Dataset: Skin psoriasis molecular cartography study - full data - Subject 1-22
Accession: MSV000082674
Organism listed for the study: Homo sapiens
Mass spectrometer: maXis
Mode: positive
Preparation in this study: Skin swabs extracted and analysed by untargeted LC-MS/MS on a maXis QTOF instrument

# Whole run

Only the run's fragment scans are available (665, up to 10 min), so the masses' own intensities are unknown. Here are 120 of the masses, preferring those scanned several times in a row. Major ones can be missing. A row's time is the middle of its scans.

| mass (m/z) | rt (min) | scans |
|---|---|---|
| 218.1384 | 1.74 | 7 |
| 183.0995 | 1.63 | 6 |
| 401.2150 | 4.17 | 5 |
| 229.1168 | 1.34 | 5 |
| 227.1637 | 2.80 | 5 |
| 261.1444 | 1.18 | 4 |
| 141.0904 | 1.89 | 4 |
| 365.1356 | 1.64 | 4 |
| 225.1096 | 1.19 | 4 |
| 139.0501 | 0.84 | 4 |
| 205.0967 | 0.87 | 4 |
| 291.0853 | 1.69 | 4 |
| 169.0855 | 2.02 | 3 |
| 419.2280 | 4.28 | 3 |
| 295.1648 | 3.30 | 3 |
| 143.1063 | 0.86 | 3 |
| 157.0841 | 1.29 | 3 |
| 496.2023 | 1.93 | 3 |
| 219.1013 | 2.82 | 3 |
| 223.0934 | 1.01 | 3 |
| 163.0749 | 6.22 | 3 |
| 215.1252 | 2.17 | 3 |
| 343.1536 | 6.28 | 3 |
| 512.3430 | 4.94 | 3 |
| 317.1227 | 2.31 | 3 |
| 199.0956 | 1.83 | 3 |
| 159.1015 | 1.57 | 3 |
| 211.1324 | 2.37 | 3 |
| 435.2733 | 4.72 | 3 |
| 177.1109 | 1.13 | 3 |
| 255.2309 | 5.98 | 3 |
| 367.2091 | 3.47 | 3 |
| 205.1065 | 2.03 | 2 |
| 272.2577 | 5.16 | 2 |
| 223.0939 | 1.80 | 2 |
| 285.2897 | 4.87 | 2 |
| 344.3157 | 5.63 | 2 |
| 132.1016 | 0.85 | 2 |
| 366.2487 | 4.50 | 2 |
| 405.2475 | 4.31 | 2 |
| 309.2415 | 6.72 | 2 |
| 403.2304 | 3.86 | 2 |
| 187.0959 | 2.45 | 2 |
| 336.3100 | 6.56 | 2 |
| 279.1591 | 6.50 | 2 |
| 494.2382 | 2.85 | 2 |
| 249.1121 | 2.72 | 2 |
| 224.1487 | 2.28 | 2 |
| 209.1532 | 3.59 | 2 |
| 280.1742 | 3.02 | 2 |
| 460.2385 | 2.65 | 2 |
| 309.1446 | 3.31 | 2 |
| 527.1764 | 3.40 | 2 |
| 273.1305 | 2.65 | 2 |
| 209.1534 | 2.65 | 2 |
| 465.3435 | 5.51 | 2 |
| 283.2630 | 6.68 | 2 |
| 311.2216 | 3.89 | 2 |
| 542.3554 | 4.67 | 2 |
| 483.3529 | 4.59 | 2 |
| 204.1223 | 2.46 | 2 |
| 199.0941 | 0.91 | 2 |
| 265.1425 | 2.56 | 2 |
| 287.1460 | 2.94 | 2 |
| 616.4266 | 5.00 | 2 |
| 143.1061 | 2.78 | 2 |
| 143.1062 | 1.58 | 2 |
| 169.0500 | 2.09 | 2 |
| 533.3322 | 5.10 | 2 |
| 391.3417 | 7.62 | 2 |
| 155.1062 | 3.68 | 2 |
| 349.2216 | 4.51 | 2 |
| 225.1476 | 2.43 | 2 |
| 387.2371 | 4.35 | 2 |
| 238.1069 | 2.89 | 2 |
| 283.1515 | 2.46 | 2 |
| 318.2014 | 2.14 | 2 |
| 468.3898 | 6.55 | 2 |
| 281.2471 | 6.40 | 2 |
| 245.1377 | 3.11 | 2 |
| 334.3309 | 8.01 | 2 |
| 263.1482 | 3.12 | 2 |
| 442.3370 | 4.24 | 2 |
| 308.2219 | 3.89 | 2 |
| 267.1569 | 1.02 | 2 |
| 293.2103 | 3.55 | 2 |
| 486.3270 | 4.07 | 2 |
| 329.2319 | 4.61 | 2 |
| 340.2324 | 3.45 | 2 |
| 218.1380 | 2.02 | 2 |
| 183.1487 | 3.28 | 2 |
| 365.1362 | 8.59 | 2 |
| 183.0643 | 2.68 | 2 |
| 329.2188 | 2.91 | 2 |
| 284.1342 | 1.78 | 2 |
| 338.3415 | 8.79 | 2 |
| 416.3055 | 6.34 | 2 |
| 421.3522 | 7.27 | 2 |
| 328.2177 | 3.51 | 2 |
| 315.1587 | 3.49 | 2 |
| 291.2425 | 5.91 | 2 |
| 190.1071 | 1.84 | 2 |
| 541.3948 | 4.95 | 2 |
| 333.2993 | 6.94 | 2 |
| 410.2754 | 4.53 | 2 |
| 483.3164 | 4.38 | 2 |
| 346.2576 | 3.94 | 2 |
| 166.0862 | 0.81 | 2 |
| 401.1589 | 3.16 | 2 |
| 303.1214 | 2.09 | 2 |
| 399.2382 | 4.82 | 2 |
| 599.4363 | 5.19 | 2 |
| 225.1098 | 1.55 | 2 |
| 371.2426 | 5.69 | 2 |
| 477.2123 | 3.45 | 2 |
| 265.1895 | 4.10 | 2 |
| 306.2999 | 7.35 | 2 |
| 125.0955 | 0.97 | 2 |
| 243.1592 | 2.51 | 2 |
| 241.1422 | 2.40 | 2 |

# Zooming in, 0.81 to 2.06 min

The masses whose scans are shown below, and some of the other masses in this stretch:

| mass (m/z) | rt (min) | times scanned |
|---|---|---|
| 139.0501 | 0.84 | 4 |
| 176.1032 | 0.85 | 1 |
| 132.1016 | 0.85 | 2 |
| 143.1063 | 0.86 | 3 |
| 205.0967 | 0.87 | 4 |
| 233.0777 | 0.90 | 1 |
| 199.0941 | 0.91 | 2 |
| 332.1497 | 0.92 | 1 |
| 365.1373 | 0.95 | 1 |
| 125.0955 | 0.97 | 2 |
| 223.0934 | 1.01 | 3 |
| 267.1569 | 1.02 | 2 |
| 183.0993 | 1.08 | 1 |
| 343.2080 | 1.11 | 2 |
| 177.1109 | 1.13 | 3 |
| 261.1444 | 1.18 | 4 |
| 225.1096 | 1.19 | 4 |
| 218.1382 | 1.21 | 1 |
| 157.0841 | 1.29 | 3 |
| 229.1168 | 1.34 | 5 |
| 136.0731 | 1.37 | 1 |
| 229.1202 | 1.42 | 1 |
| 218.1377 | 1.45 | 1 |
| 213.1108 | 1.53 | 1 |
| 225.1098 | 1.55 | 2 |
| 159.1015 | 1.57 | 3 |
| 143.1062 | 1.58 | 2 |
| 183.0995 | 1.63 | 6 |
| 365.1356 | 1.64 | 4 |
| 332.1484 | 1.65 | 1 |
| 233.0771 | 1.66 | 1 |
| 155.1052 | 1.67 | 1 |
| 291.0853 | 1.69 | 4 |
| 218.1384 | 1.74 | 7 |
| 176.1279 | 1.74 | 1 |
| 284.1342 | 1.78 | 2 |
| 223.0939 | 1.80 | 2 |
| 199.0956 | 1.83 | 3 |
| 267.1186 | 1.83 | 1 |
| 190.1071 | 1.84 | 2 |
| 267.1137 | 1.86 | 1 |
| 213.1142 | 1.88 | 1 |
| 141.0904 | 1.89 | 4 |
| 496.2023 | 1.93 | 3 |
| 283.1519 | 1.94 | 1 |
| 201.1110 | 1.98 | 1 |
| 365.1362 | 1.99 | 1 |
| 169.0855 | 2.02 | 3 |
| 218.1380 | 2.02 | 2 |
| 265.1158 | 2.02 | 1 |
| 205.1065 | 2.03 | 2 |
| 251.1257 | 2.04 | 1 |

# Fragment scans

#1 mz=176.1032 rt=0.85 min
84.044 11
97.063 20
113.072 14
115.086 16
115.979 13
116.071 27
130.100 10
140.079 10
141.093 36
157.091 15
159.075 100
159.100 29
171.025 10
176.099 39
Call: Fragment formulas: 159.075 C6H11N2O3+, 116.071 C5H10NO2+, 115.086 C5H11N2O+, 113.072 C5H9N2O+, 84.044 C4H6NO+. Ion C6H14N3O3+, likely [M+H]+ of C6H13N3O3; structure open. Likely class: Carboxylic acids and derivatives.
Chance of each structure for C6H13N3O3 [M+H]+:
  Citrulline, NC(=O)NCCCC(N)C(=O)O: 0.25
  other: 0.75

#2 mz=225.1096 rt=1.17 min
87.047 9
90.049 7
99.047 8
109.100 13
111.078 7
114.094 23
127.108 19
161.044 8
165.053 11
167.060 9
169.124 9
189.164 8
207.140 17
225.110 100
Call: Tentative composition C10H18NaO4+. This scan alone may not settle the call.

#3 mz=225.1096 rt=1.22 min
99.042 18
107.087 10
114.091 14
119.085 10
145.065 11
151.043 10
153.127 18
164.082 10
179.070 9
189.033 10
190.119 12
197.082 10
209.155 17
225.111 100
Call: Fragment formulas: 119.085 C9H11+, 99.042 C3H8NaO2+. Tentative composition C10H18NaO4+.

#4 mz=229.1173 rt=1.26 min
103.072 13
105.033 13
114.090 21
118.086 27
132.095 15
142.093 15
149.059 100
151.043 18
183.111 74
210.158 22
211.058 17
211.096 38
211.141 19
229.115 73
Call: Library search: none. No formula scored well. Precursor loses CH2O2 to 183.111. By mass alone: 118.086 C5H12NO2+.

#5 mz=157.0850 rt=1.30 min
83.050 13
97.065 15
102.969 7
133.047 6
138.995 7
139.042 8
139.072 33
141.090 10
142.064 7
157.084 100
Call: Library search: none. No formula scored well. By mass alone: 97.065 C6H9O+, 83.050 C5H7O+.

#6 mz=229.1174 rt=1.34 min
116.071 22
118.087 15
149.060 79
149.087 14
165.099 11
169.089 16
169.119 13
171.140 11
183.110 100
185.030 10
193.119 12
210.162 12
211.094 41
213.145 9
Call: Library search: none. No formula scored well. By mass alone: 118.087 C5H12NO2+, 116.071 C5H10NO2+.

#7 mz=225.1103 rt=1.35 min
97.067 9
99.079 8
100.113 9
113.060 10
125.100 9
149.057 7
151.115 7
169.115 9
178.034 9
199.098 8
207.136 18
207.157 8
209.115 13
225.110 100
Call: Tentative composition C10H18NaO4+. This scan alone may not settle the call.

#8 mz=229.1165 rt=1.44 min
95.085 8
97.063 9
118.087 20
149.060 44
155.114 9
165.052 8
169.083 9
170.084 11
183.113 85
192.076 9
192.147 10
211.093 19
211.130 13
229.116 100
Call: Ion C10H17N2O4+, likely [M+H]+ of C10H16N2O4; structure open. Likely class: Carboxylic acids and derivatives. This scan alone may not settle the call.
Chance of each structure for C10H16N2O4 [M+H]+:
  Pyroglutamylvaline, CC(C)C(NC(=O)C1CCC(=O)N1)C(=O)O: 0.17
  other: 0.83

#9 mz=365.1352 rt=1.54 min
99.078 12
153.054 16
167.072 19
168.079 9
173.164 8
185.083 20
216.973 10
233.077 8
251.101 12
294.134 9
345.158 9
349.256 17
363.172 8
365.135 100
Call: Ion formula C20H22NaO5+; adduct and structure open. This ion alone may not settle the call.

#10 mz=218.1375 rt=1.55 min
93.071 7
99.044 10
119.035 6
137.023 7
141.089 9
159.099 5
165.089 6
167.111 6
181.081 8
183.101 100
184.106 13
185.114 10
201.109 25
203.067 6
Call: Ion C10H20NO4+, likely [M+NH4]+ of C10H16O4; structure open. This scan alone may not settle the call.
Chance of each structure for C10H16O4 [M+NH4]+:
  6,9-dioxo-decanoic acid, CC(=O)CCC(=O)CCCCC(=O)O: 0.05
  2-[1-(carboxymethyl)cyclohexyl]acetic acid, O=C(O)CC1(CC(=O)O)CCCCC1: 0.03
  CC12CCC3(C)C(C)(OOC3(C)O1)O2: 0.03
  other: 0.89

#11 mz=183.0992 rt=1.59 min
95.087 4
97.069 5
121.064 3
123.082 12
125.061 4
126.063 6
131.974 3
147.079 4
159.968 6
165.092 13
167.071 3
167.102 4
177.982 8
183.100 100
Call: Tentative composition C6H11N6O+.

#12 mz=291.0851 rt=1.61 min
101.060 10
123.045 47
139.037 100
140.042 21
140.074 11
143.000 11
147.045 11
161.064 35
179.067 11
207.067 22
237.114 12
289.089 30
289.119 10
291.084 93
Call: Peaks explained: 147.045 C9H7O2+, 101.060 C5H9O2+. Ion formula C15H15O6+; adduct and structure open. Much of the strong signal is not assigned to this ion.

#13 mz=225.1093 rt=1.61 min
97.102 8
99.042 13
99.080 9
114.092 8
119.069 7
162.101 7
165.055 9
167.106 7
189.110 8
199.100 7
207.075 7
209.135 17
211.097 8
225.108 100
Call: Tentative composition C10H18NaO4+. This scan alone may not settle the call.

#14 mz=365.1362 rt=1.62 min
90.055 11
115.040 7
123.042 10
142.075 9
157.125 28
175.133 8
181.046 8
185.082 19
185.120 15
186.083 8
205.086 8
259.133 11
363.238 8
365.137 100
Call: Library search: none. No formula scored well. By mass alone: 90.055 C3H8NO2+.

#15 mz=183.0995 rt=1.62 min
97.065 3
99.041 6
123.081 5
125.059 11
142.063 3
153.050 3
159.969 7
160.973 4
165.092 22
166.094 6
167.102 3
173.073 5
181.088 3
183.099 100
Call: Tentative composition C6H11N6O+. This scan alone may not settle the call.

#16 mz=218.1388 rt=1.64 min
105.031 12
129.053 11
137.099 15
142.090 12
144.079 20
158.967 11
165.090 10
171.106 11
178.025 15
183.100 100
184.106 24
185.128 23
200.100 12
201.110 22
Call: Fragments: 183.100 C10H15O3+, 129.053 C6H9O3+. Ion formula C10H20NO4+; adduct and structure open.

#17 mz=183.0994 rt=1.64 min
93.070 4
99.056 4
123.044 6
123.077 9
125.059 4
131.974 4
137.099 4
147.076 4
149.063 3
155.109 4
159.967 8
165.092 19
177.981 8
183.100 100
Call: Tentative composition C6H11N6O+.

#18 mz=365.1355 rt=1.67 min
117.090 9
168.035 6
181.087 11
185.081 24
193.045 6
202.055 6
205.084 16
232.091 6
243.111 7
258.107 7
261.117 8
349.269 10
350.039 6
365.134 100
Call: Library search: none. Ranked ion formulas (unconfirmed): C14H25N2O7S+, score 0.11.

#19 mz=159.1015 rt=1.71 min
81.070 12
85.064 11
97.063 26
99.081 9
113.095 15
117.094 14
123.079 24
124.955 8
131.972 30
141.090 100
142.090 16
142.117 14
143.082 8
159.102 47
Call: Ion C8H15O3+, likely [M+H]+ of C8H14O3; structure open. This scan alone may not settle the call.

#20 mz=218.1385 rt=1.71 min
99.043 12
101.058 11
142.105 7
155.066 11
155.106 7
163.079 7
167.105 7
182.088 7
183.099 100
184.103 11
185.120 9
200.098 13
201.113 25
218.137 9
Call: Assigned product ions: 201.113 C10H17O4+, 155.106 C9H15O2+, 101.058 C5H9O2+, 99.043 C5H7O2+. Ion formula C10H20NO4+; adduct and structure open.

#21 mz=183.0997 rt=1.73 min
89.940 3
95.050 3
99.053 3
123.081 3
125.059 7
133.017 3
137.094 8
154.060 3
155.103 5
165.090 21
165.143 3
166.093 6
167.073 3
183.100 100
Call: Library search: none. No formula scored well. Precursor loses CH2O2 to 137.094.

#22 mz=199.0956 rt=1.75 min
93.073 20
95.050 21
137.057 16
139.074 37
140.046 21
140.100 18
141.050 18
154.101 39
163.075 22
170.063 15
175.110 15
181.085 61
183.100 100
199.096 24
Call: Assigned ions: 181.085 C10H13O3+, 139.074 C8H11O2+. Tentative composition C10H15O4+.

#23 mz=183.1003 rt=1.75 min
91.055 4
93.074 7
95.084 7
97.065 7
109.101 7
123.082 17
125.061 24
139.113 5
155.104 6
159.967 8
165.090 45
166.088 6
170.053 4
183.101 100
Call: Ion formula C10H15O3+; adduct and structure open. This scan alone may not settle the call.

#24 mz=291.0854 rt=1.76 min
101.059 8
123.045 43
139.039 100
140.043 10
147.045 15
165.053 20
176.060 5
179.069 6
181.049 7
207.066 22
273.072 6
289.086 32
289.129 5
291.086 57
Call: Ion C15H15O6+, likely [M+H]+ of C15H14O6; structure open. This scan alone may not settle the call.
Chance of each structure for C15H14O6 [M+H]+:
  epicatechin, Oc1cc(O)c2c(c1)OC(c1ccc(O)c(O)c1)C(O)C2: 0.32
  2-(2,3-dihydroxyphenyl)-3,4-dihydro-2H-chromene-3,5,7-triol, Oc1cc(O)c2c(c1)OC(c1cccc(O)c1O)C(O)C2: 0.10
  O=C1C=CC(C2Oc3cc(O)cc(O)c3CC2O)CC1=O: 0.06
  other: 0.52

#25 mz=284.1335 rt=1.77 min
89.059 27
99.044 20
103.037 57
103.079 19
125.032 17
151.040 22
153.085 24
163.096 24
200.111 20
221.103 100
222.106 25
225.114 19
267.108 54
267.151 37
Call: Tentative composition C11H18N5O4+. This scan alone may not settle the call.

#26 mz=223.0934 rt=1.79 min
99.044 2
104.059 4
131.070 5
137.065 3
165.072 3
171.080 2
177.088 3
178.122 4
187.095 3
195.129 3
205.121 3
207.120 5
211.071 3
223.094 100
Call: This mass peaks at the same time as that of scan 10, and the two masses fit one molecule, C10H16O4, as [M+NH4]+ there and [M+Na]+ here. So this ion is probably C10H16NaO4+.

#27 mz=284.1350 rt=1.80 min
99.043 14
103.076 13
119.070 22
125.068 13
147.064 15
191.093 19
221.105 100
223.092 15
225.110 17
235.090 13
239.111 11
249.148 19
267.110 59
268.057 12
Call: Fragments: 267.110 C11H15N4O4+, 191.093 C9H11N4O+, 119.070 C5H11O3+. Tentative composition C11H18N5O4+.

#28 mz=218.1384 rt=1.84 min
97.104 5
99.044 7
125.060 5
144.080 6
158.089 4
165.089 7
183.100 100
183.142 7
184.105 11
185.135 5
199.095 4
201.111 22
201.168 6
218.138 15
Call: Ion formula C10H20NO4+; adduct and structure open. This scan alone may not settle the call.

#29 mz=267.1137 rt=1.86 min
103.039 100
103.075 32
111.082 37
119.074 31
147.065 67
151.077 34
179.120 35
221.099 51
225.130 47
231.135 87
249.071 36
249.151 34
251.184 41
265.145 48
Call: Tentative composition C16H15N2O2+. This scan alone may not settle the call.

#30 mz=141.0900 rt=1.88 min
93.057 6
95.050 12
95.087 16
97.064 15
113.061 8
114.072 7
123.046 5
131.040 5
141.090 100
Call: Assigned product ions: 97.064 C6H9O+, 95.087 C7H11+. Tentative composition C8H13O2+.

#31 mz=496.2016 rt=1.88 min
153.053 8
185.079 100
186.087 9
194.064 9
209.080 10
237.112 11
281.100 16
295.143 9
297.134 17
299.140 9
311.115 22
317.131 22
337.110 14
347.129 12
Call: Ion formula C20H34NO13+; adduct and structure open. This scan alone may not settle the call. Much of the strong signal is not assigned to this ion.

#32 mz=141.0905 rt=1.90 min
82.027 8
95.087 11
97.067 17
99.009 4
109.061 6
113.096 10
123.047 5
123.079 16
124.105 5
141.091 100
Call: Ion C8H13O2+, likely [M+H]+ of C8H12O2; structure open.

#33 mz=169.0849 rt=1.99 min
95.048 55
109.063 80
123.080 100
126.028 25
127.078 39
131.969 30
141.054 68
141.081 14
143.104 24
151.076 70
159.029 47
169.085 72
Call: Assigned product ions: 141.054 C7H9O3+, 123.080 C8H11O+, 95.048 C6H7O+. Ion formula C9H13O3+; adduct and structure open.

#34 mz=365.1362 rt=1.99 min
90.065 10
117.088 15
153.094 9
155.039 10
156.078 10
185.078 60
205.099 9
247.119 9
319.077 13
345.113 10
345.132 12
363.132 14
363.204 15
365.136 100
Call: Tentative composition C20H22NaO5+. This ion alone may not settle the call.

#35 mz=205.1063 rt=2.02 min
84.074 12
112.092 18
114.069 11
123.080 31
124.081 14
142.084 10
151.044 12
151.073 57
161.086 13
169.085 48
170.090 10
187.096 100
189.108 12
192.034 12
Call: Assigned ions: 187.096 C9H15O4+, 169.085 C9H13O3+. Ion C9H17O5+, likely [M+H]+ of C9H16O5; structure open.

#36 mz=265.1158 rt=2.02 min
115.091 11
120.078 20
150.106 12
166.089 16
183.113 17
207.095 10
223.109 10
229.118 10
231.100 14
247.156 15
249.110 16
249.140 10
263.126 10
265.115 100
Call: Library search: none. No formula scored well.

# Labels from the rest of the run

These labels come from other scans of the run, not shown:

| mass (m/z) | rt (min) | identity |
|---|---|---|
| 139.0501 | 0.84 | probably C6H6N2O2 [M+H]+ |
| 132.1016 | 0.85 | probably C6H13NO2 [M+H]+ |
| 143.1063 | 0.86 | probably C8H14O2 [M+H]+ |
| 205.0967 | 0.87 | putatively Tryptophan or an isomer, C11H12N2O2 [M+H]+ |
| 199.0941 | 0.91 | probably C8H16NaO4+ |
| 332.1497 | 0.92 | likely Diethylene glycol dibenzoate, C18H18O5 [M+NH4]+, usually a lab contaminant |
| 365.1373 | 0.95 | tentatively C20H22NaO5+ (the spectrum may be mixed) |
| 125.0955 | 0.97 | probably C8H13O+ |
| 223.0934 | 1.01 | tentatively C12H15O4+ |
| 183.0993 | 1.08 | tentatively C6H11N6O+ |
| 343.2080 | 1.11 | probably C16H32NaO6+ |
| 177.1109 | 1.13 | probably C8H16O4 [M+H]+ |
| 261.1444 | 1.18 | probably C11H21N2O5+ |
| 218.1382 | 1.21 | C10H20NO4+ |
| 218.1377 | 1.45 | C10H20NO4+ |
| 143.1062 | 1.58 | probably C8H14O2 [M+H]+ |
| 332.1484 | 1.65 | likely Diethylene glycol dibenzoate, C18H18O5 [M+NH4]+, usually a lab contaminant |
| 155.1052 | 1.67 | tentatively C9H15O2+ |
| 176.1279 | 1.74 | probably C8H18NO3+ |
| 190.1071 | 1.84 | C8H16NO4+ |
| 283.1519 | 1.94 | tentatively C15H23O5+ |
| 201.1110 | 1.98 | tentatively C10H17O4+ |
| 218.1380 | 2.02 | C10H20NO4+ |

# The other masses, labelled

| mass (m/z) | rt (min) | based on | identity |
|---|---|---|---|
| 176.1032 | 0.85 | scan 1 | probably C6H13N3O3 [M+H]+ |
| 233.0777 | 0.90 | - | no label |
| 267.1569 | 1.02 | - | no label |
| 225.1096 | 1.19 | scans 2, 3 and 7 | tentatively C10H18NaO4+ |
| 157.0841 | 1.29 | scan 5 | no label |
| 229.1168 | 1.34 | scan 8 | probably C10H16N2O4 [M+H]+ |
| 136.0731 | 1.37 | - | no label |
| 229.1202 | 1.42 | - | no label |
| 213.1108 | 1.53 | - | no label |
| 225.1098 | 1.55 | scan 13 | tentatively C10H18NaO4+ |
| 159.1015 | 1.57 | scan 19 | probably C8H14O3 [M+H]+ |
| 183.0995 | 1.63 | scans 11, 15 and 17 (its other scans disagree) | tentatively C6H11N6O+ |
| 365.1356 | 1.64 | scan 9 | probably C20H22NaO5+ |
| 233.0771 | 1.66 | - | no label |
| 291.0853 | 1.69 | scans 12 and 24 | probably C15H14O6 [M+H]+ |
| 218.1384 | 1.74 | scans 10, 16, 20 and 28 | probably C10H16O4 [M+NH4]+ |
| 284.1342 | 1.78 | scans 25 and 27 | tentatively C11H18N5O4+ |
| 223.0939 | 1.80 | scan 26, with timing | probably [M+Na]+ of the molecule that gives 218.1384 (C10H16O4) |
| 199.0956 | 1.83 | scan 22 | tentatively C10H15O4+ |
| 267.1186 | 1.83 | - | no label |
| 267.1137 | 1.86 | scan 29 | tentatively C16H15N2O2+ |
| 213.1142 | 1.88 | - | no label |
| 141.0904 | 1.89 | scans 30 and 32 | probably C8H12O2 [M+H]+ |
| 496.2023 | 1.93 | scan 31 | probably C20H34NO13+ (the spectrum may be mixed) |
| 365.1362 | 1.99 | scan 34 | tentatively C20H22NaO5+ |
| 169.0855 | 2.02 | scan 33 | probably C9H13O3+ |
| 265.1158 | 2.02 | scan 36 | no label |
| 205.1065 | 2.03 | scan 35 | probably C9H16O5 [M+H]+ |
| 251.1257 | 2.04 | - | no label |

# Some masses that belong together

- At 1.74 min, 2 masses probably come from one molecule, C10H16O4: 218.1384 [M+NH4]+ and 223.0939 [M+Na]+.